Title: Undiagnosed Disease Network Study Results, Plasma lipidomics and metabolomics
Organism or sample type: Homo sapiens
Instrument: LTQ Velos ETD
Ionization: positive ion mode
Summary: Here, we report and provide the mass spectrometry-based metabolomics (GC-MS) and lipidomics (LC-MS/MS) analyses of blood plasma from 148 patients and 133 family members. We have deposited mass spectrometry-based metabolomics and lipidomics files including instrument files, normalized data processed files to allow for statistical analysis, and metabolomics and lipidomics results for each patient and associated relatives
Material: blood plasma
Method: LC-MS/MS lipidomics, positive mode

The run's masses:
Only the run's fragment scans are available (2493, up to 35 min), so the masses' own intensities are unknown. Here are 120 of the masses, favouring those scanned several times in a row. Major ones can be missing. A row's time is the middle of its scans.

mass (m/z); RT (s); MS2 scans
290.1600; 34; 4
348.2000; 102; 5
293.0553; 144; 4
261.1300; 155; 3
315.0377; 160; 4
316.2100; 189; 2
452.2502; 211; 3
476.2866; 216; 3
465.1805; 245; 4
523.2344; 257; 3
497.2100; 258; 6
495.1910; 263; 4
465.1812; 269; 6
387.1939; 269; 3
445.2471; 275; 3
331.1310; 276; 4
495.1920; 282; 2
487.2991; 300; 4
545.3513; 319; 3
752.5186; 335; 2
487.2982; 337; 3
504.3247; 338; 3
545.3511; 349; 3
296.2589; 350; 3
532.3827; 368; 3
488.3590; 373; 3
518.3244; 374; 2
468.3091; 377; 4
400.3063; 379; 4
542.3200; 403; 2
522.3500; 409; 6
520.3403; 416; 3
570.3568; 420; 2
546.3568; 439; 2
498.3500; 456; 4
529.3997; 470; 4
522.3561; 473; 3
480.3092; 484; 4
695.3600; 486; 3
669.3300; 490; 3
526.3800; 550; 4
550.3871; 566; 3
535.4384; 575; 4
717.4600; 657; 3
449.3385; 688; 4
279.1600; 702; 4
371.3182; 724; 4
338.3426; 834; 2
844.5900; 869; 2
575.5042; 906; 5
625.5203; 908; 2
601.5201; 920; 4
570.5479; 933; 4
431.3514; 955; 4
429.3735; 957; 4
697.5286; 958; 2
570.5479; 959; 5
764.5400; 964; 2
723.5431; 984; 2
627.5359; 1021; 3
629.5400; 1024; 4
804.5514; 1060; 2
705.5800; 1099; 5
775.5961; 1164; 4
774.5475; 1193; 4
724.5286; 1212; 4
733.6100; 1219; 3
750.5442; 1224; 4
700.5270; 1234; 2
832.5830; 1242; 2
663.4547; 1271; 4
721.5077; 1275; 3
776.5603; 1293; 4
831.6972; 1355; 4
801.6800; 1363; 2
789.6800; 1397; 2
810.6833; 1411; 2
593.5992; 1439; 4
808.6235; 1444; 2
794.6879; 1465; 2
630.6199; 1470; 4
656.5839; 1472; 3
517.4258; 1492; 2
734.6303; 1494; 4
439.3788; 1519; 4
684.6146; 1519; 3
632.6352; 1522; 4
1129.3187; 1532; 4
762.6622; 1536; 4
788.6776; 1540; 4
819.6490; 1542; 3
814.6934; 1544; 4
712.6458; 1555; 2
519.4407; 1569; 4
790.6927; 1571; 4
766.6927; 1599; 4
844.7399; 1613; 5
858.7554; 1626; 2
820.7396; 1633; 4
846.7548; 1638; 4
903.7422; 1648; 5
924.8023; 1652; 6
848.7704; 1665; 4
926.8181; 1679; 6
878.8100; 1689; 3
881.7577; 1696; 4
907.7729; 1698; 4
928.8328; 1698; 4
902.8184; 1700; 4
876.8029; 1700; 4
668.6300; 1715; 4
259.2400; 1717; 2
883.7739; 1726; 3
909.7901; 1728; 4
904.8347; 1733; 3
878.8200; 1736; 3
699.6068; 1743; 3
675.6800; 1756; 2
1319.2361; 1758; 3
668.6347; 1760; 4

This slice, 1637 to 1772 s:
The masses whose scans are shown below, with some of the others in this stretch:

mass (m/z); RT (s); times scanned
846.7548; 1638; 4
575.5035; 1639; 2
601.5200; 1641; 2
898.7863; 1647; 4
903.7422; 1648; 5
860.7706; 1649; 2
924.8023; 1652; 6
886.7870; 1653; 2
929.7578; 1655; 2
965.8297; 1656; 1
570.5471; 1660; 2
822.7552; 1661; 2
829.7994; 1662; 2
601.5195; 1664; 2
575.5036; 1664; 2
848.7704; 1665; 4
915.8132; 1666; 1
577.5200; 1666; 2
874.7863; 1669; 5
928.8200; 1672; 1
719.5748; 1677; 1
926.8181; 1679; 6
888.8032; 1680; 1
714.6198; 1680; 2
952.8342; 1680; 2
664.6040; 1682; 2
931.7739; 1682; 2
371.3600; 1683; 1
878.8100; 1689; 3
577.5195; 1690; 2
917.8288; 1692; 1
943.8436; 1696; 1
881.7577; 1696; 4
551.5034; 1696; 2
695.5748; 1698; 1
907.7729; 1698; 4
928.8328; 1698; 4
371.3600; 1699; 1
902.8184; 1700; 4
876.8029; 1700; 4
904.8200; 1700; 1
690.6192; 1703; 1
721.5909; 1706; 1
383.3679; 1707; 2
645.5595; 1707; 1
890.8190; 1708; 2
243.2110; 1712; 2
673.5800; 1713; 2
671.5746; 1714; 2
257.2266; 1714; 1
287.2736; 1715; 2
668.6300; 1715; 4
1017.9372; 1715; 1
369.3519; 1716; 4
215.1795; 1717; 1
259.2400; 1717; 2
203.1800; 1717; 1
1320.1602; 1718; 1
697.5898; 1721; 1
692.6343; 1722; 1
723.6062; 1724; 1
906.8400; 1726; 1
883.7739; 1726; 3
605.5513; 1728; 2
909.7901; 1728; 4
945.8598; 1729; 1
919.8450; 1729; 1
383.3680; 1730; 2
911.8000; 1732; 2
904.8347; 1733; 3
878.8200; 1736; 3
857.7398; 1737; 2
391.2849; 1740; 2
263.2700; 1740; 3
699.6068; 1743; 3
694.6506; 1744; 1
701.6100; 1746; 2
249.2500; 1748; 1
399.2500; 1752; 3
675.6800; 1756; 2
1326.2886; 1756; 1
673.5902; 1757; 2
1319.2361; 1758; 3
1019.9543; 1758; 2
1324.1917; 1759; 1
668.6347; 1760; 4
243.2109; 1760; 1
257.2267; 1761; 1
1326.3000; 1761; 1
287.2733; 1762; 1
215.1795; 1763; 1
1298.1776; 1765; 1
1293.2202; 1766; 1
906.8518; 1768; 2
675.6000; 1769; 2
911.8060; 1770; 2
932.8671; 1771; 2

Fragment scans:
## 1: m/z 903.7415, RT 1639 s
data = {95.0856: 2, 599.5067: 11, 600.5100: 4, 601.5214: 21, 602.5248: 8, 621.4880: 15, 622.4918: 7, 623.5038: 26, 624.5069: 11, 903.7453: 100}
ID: Ion C57H100NaO6+, likely [M+Na]+ of C57H100O6; structure open. Class: Glycerolipids.
Annotated peaks:
903.7453 C57H100NaO6+ (precursor)
601.5214 C39H69O4+
599.5067 C39H67O4+
95.0856 C7H11+

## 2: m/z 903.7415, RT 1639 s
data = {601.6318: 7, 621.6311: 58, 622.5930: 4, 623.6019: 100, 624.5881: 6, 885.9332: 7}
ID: Ion formula C57H100NaO6+; adduct and structure open. This scan alone may not settle the call.

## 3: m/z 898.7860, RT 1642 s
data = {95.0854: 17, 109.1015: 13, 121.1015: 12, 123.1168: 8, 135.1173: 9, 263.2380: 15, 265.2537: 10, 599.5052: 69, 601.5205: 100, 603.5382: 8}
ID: Elutes with scan 1, and the two masses fit one molecule, C57H100O6, as [M+Na]+ there and [M+NH4]+ here. Level 3: TG 54:5 | C57H100O6 | [M+NH4]+. Sum composition; the individual chains are not resolved.
Annotated peaks:
603.5382 C39H71O4+
601.5205 C39H69O4+
599.5052 C39H67O4+
265.2537 C18H33O+
263.2380 C18H31O+
135.1173 C10H15+
123.1168 C9H15+
121.1015 C9H13+
109.1015 C8H13+
95.0854 C7H11+

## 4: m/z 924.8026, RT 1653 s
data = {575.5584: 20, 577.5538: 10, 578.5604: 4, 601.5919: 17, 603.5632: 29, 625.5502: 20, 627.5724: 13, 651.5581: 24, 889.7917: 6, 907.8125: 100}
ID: Ion formula C59H106NO6+; adduct and structure open.

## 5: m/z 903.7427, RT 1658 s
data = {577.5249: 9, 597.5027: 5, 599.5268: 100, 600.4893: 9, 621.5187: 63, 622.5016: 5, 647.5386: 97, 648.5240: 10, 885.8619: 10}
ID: This mass peaks at the same time as that of scan 3, and together they fit one molecule, C57H100O6, as [M+NH4]+ there and [M+Na]+ here. That would make the ion C57H100NaO6+.
Annotated peaks:
599.5268 C36H71O6+
597.5027 C41H66NaO+

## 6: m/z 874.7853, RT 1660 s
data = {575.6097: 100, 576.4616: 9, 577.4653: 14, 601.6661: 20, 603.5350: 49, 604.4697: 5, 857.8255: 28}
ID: Best ion formula, uncertain: C55H104NO6+.

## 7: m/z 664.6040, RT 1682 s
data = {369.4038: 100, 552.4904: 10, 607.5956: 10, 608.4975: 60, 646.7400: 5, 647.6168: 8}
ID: Best ion formula, uncertain: C45H78NO2+. This scan alone may not settle the call. Much of the strong signal is not assigned to this ion.

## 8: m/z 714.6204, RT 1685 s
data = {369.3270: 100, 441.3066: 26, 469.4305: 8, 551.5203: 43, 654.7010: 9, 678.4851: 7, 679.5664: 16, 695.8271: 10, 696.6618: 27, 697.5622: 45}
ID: Best ion formula, uncertain: C49H80NO2+. This scan alone may not settle the call.

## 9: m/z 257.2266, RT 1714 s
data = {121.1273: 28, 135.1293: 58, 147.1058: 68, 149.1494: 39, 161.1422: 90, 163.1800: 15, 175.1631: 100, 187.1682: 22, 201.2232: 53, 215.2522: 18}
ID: Ion formula C19H29+; adduct and structure open. This scan alone may not settle the call. Much of the strong signal is not assigned to this ion.

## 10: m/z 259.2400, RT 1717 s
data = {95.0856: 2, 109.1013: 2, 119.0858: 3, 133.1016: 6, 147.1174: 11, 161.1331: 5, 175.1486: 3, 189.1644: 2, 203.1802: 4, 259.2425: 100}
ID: By mass alone: 109.1013 C8H13+, 95.0856 C7H11+.

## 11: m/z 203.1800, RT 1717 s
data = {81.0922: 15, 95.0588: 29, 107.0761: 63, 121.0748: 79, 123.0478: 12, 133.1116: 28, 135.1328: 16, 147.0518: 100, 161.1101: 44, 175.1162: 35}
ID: Best ion formula, uncertain: C15H23+. This scan alone may not settle the call. Much of the strong signal is not assigned to this ion.

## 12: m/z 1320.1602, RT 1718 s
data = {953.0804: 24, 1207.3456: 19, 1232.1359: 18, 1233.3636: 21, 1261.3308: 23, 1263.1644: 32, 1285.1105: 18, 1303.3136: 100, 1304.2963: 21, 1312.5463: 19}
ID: Ion formula C90H152NaO4+; adduct and structure open. Another ion of the same compound would help confirm this.

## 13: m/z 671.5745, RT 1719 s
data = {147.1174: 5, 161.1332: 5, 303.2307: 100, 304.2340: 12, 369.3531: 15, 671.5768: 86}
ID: Tentatively the lipid CE 18:2 (C45H76O2, [M+Na]+).
Annotated peaks:
671.5768 C45H76NaO2+ (precursor)
369.3531 C27H45+
303.2307 C18H32NaO2+
161.1332 C12H17+
147.1174 C11H15+

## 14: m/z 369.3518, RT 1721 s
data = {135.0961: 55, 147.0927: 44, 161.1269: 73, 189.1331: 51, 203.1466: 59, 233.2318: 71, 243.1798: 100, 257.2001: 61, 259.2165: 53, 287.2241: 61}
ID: Ion formula C27H45+; adduct and structure open. This scan alone may not settle the call. Much of the strong signal is not assigned to this ion.

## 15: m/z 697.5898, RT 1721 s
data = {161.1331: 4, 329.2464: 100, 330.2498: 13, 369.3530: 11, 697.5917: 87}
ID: Ion C47H78NaO2+, likely [M+Na]+ of C47H78O2; structure open. Class: Steroids and steroid derivatives.
Annotated peaks:
697.5917 C47H78NaO2+ (precursor)
369.3530 C27H45+
329.2464 C20H34NaO2+
161.1331 C12H17+

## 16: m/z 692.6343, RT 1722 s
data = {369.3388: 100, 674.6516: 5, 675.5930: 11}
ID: Appears at about the same time as scan 15, and together they fit one molecule, C47H78O2, as [M+Na]+ there and [M+NH4]+ here. The ion is then C47H82NO2+.
Annotated peaks:
369.3388 C26H43N+•

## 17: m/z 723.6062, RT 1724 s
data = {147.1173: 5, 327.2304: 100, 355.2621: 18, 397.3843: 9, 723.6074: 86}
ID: Tentatively SE 29:1/20:4, CCC=CCC=CCC=CCC=CCCCCCCC(=O)OC1CCC2(C)C(=CCC3C2CCC2(C)C(C(C)CCC(CC)C(C)C)CCC32)C1 or a related isomer (C49H80O2, [M+Na]+).
Annotated peaks:
723.6074 C49H80NaO2+ (precursor)
397.3843 C29H49+
355.2621 C22H36NaO2+
327.2304 C20H32NaO2+
147.1173 C11H15+

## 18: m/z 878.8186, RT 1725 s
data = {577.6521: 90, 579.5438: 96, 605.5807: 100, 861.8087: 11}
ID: Best ion formula, uncertain: C55H108NO6+.

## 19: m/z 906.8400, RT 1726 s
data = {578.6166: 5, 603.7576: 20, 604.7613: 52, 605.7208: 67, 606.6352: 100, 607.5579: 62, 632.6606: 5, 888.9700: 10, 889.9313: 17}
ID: Best ion formula, uncertain: C57H110NO6+. The selected precursor is its M+2 isotope peak.

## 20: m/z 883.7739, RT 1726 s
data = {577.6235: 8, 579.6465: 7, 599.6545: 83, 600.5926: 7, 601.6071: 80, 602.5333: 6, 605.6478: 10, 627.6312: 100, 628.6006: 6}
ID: Ion formula C55H104NaO6+; adduct and structure open. This scan alone may not settle the call.

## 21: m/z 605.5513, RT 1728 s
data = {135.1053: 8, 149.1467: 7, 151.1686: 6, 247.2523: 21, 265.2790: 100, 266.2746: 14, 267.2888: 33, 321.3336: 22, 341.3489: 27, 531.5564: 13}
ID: Best ion formula, uncertain: C39H73O4+. This scan alone may not settle the call.

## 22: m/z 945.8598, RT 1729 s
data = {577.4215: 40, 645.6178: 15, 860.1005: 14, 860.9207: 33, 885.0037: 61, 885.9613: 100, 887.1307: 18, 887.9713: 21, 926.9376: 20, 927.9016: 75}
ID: Best ion formula, uncertain: C59H113N2O6+. Another ion of the same compound would help confirm this.

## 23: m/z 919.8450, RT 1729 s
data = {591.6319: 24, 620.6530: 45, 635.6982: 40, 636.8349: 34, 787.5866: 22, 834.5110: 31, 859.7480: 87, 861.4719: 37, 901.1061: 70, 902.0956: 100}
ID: Best ion formula, uncertain: C57H111N2O6+. Another ion of the same compound would help confirm this.

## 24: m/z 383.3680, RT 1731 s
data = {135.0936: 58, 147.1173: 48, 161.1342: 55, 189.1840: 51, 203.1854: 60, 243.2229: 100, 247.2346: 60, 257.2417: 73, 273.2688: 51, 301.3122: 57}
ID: Ion formula C28H47+; adduct and structure open. This scan alone may not settle the call. Much of the strong signal is not assigned to this ion.

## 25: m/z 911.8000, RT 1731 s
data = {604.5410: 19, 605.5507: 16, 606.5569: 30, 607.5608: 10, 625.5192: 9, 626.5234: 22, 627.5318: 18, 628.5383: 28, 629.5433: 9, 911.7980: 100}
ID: Unassigned.

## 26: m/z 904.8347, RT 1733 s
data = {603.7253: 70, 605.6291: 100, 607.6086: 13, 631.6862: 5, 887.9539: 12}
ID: Best ion formula, uncertain: C57H110NO6+.

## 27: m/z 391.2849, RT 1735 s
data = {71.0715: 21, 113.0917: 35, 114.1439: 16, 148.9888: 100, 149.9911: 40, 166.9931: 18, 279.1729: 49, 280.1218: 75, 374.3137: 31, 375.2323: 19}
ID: Best ion formula, uncertain: C24H39O4+. Much of the strong signal is not assigned to this ion.

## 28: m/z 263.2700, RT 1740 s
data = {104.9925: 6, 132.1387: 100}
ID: Best ion formula, uncertain: C14H35N2O2+.
Annotated peaks:
132.1387 C7H18NO+

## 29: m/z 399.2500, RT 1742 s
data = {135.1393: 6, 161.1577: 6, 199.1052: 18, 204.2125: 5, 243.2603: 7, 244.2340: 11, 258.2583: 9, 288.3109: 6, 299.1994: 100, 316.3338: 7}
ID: Likely Tri(butoxyethyl)phosphate, CCCCOCCOP(=O)(OCCOCCCC)OCCOCCCC (C18H39O7P, [M+H]+). This scan alone may not settle the call.
Annotated peaks:
299.1994 C13H32O5P+
Ranked candidates for C18H39O7P [M+H]+:
Tri(butoxyethyl)phosphate, CCCCOCCOP(=O)(OCCOCCCC)OCCOCCCC: 0.70
something else: 0.30

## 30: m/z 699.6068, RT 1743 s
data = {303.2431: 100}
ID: Ion formula C47H80NaO2+; adduct and structure open. This scan alone may not settle the call. Much of the strong signal is not assigned to this ion.

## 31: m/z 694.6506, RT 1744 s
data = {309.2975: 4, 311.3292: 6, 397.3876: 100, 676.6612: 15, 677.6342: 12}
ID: Best ion formula, uncertain: C47H84NO2+.

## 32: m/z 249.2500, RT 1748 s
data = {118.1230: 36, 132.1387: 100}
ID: No annotation.

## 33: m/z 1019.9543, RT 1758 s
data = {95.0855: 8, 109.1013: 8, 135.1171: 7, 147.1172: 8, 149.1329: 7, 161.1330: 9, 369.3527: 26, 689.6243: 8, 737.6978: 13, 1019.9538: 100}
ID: Ion C72H123O2+, likely [M+H]+ of C72H122O2; structure open. This scan alone may not settle the call.
Annotated peaks:
1019.9538 C72H123O2+ (precursor)
737.6978 C54H89+
689.6243 C48H81O2+
369.3527 C27H45+
161.1330 C12H17+
149.1329 C11H17+
147.1172 C11H15+
135.1171 C10H15+
109.1013 C8H13+
95.0855 C7H11+
Ranked candidates for C72H122O2 [M+H]+:
CC(C)CCCC(C)C1CCC2C3CC=C4CC(CCCCCCCCC=CCCCCCCCC(=O)OC5CCC6(C)C(=CCC7C6CCC6(C)C(C(C)CCCC(C)C)CCC76)C5)CCC4(C)C3CCC12C: 0.25
something else: 0.75

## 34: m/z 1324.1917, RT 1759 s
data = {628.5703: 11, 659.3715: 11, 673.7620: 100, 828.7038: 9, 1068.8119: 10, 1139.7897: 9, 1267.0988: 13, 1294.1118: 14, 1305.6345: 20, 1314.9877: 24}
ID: Best ion formula, uncertain: C90H156NaO4+. Another ion of the same compound would help confirm this. Much of the strong signal is not assigned to this ion.

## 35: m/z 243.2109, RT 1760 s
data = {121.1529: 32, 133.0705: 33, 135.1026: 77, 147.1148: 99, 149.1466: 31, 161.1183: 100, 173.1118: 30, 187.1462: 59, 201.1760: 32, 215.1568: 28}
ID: Ion formula C18H27+; adduct and structure open. This scan alone may not settle the call. Much of the strong signal is not assigned to this ion.

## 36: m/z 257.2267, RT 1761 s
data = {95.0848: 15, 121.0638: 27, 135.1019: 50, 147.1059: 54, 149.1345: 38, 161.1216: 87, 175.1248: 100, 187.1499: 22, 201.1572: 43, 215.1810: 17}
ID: Ion formula C19H29+; adduct and structure open. This scan alone may not settle the call. Much of the strong signal is not assigned to this ion.

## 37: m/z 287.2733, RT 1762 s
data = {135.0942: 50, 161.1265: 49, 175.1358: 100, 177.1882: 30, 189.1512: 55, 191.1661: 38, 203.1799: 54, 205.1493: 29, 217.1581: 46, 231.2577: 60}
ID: Ion formula C21H35+; adduct and structure open. This scan alone may not settle the call. Much of the strong signal is not assigned to this ion.

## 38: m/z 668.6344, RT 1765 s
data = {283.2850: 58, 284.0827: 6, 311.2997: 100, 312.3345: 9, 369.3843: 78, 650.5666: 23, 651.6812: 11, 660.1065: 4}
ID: Ion formula C45H82NO2+; adduct and structure open. This scan alone may not settle the call. Much of the strong signal is not assigned to this ion.

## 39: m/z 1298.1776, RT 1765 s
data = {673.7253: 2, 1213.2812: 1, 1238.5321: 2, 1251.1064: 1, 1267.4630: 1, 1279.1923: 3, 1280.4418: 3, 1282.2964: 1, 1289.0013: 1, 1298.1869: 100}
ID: Best ion formula, uncertain: C90H153O4+. Another ion of the same compound would help confirm this.

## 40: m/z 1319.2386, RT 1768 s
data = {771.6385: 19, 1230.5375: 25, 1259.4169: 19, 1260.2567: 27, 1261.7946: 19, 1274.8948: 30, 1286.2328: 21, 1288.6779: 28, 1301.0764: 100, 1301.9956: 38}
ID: Best ion formula, uncertain: C90H160NO4+. Another ion of the same compound would help confirm this.

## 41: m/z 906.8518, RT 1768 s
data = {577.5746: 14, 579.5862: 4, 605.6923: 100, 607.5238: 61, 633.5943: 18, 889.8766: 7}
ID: Best ion formula, uncertain: C57H112NO6+.

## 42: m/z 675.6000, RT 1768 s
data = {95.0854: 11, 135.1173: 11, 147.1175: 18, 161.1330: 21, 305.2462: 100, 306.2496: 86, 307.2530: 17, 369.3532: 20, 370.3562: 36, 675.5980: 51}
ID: By mass alone: 161.1330 C12H17+, 147.1175 C11H15+, 135.1173 C10H15+, 95.0854 C7H11+.

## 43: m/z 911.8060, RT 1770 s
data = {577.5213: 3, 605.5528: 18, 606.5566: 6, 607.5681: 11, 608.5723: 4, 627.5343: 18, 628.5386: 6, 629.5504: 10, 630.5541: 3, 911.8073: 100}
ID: Ion C57H108NaO6+, likely [M+Na]+ of C57H108O6; structure open. Class: Glycerolipids.
Annotated peaks:
911.8073 C57H108NaO6+ (precursor)
627.5343 C39H72NaO4+
607.5681 C39H75O4+
605.5528 C39H73O4+
577.5213 C37H69O4+

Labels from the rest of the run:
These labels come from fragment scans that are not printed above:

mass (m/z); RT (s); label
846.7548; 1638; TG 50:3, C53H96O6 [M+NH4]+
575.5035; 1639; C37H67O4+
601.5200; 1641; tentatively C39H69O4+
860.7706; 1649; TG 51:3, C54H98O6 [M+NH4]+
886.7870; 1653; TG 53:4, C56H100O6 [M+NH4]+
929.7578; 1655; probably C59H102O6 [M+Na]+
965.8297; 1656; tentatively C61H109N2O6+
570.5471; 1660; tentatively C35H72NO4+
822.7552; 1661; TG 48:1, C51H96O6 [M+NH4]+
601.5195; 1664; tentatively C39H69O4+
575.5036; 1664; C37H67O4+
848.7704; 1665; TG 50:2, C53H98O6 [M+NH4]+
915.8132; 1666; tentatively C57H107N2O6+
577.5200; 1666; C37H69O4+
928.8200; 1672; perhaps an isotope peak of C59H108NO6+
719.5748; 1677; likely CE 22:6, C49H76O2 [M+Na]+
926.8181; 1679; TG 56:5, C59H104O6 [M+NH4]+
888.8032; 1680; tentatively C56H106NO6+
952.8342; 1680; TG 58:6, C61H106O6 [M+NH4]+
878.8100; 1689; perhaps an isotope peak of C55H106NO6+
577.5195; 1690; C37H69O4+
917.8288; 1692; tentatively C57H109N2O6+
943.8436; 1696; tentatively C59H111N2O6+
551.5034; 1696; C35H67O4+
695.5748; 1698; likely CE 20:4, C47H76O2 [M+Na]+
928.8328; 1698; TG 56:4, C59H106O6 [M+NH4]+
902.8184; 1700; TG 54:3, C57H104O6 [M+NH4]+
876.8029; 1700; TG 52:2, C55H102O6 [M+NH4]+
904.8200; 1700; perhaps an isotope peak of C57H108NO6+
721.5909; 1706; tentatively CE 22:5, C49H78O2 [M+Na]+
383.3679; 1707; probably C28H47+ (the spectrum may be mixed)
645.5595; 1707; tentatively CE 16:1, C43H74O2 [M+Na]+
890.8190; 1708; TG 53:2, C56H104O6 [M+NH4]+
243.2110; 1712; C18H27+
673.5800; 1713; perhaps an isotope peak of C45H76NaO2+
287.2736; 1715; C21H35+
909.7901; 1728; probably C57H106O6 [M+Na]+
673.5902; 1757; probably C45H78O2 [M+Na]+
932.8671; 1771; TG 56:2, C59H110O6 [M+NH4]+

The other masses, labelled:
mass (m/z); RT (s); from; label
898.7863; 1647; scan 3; TG 54:5, C57H100O6 [M+NH4]+
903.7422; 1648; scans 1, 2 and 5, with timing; probably [M+Na]+ of the molecule that gives 898.7863 (TG 54:5)
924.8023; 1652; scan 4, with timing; probably [M+NH4]+ of the molecule that gives 929.7578 (C59H102O6)
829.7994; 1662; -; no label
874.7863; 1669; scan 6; tentatively C55H104NO6+
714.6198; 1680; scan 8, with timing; probably [M+NH4]+ of the molecule that gives 719.5748 (likely CE 22:6)
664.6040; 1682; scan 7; tentatively C45H78NO2+ (the spectrum may be mixed)
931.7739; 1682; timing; probably [M+Na]+ of the molecule that gives 926.8181 (TG 56:5)
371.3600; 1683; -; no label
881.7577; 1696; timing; probably [M+Na]+ of the molecule that gives 876.8029 (TG 52:2)
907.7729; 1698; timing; probably [M+Na]+ of the molecule that gives 902.8184 (TG 54:3)
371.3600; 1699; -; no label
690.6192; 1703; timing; probably [M+NH4]+ of the molecule that gives 695.5748 (likely CE 20:4)
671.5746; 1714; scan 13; tentatively CE 18:2, C45H76O2 [M+Na]+
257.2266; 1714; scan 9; probably C19H29+ (the spectrum may be mixed)
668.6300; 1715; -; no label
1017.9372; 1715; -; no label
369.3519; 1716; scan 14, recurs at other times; probably C27H45+ (the spectrum may be mixed) (perhaps background, or a peak's tail)
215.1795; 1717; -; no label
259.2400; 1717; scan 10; no label
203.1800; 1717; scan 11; tentatively C15H23+ (the spectrum may be mixed)
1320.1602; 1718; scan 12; probably C90H152NaO4+
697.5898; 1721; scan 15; probably C47H78O2 [M+Na]+
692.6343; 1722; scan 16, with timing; probably [M+NH4]+ of the molecule that gives 697.5898 (C47H78O2)
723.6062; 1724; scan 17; tentatively SE 29:1/20:4 or an isomer, C49H80O2 [M+Na]+
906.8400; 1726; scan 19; perhaps an isotope peak of C57H110NO6+
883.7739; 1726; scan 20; probably C55H104NaO6+
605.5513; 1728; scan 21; tentatively C39H73O4+
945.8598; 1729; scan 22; tentatively C59H113N2O6+
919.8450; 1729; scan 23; tentatively C57H111N2O6+
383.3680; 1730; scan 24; probably C28H47+ (the spectrum may be mixed)
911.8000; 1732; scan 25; no label
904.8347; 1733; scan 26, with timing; probably [M+NH4]+ of the molecule that gives 909.7901 (C57H106O6)
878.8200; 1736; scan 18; tentatively C55H108NO6+
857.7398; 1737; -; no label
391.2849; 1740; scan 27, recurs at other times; tentatively C24H39O4+ (the spectrum may be mixed) (perhaps background, or a peak's tail)
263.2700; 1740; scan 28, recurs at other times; tentatively C14H35N2O2+ (perhaps background, or a peak's tail)
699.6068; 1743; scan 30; probably C47H80NaO2+ (the spectrum may be mixed)
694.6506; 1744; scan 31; tentatively C47H84NO2+
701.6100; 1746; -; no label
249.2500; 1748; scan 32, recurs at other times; no label (perhaps background, or a peak's tail)
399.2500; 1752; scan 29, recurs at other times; likely Tri(butoxyethyl)phosphate, C18H39O7P [M+H]+, usually a lab contaminant (perhaps background, or a peak's tail)
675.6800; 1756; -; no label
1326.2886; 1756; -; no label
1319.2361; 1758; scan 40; tentatively C90H160NO4+
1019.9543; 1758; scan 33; probably C72H122O2 [M+H]+
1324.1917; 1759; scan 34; tentatively C90H156NaO4+ (the spectrum may be mixed)
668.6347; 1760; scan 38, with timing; probably [M+NH4]+ of the molecule that gives 673.5902 (C45H78O2)
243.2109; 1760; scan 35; probably C18H27+ (the spectrum may be mixed)
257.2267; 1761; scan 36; probably C19H29+ (the spectrum may be mixed)
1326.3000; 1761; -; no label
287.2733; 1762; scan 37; probably C21H35+ (the spectrum may be mixed)
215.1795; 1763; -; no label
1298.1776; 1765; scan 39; tentatively C90H153O4+
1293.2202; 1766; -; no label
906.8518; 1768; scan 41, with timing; probably [M+NH4]+ of the molecule that gives 911.8060 (C57H108O6)
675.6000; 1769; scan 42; no label
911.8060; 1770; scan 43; probably C57H108O6 [M+Na]+

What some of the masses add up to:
- At 1647 s, 2 masses probably come from one molecule, TG 54:5 (C57H100O6): 898.7863 [M+NH4]+ and 903.7422 [M+Na]+.
- At 1655 s, 2 masses probably come from one molecule, C59H102O6: 929.7578 [M+Na]+ and 924.8023 [M+NH4]+.
- At 1677 s, 2 masses probably come from one molecule, likely CE 22:6 (C49H76O2): 719.5748 [M+Na]+ and 714.6198 [M+NH4]+.
- At 1679 s, 2 masses probably come from one molecule, TG 56:5 (C59H104O6): 926.8181 [M+NH4]+ and 931.7739 [M+Na]+.
- At 1698 s, 2 masses probably come from one molecule, likely CE 20:4 (C47H76O2): 695.5748 [M+Na]+ and 690.6192 [M+NH4]+.
- At 1700 s, 2 masses probably come from one molecule, TG 54:3 (C57H104O6): 902.8184 [M+NH4]+ and 907.7729 [M+Na]+.
- At 1700 s, 2 masses probably come from one molecule, TG 52:2 (C55H102O6): 876.8029 [M+NH4]+ and 881.7577 [M+Na]+.
- At 1721 s, 2 masses probably come from one molecule, C47H78O2: 697.5898 [M+Na]+ and 692.6343 [M+NH4]+.
- At 1728 s, 2 masses probably come from one molecule, C57H106O6: 909.7901 [M+Na]+ and 904.8347 [M+NH4]+.
- At 1757 s, 2 masses probably come from one molecule, C45H78O2: 673.5902 [M+Na]+ and 668.6347 [M+NH4]+.
- At 1770 s, 2 masses probably come from one molecule, C57H108O6: 911.8060 [M+Na]+ and 906.8518 [M+NH4]+.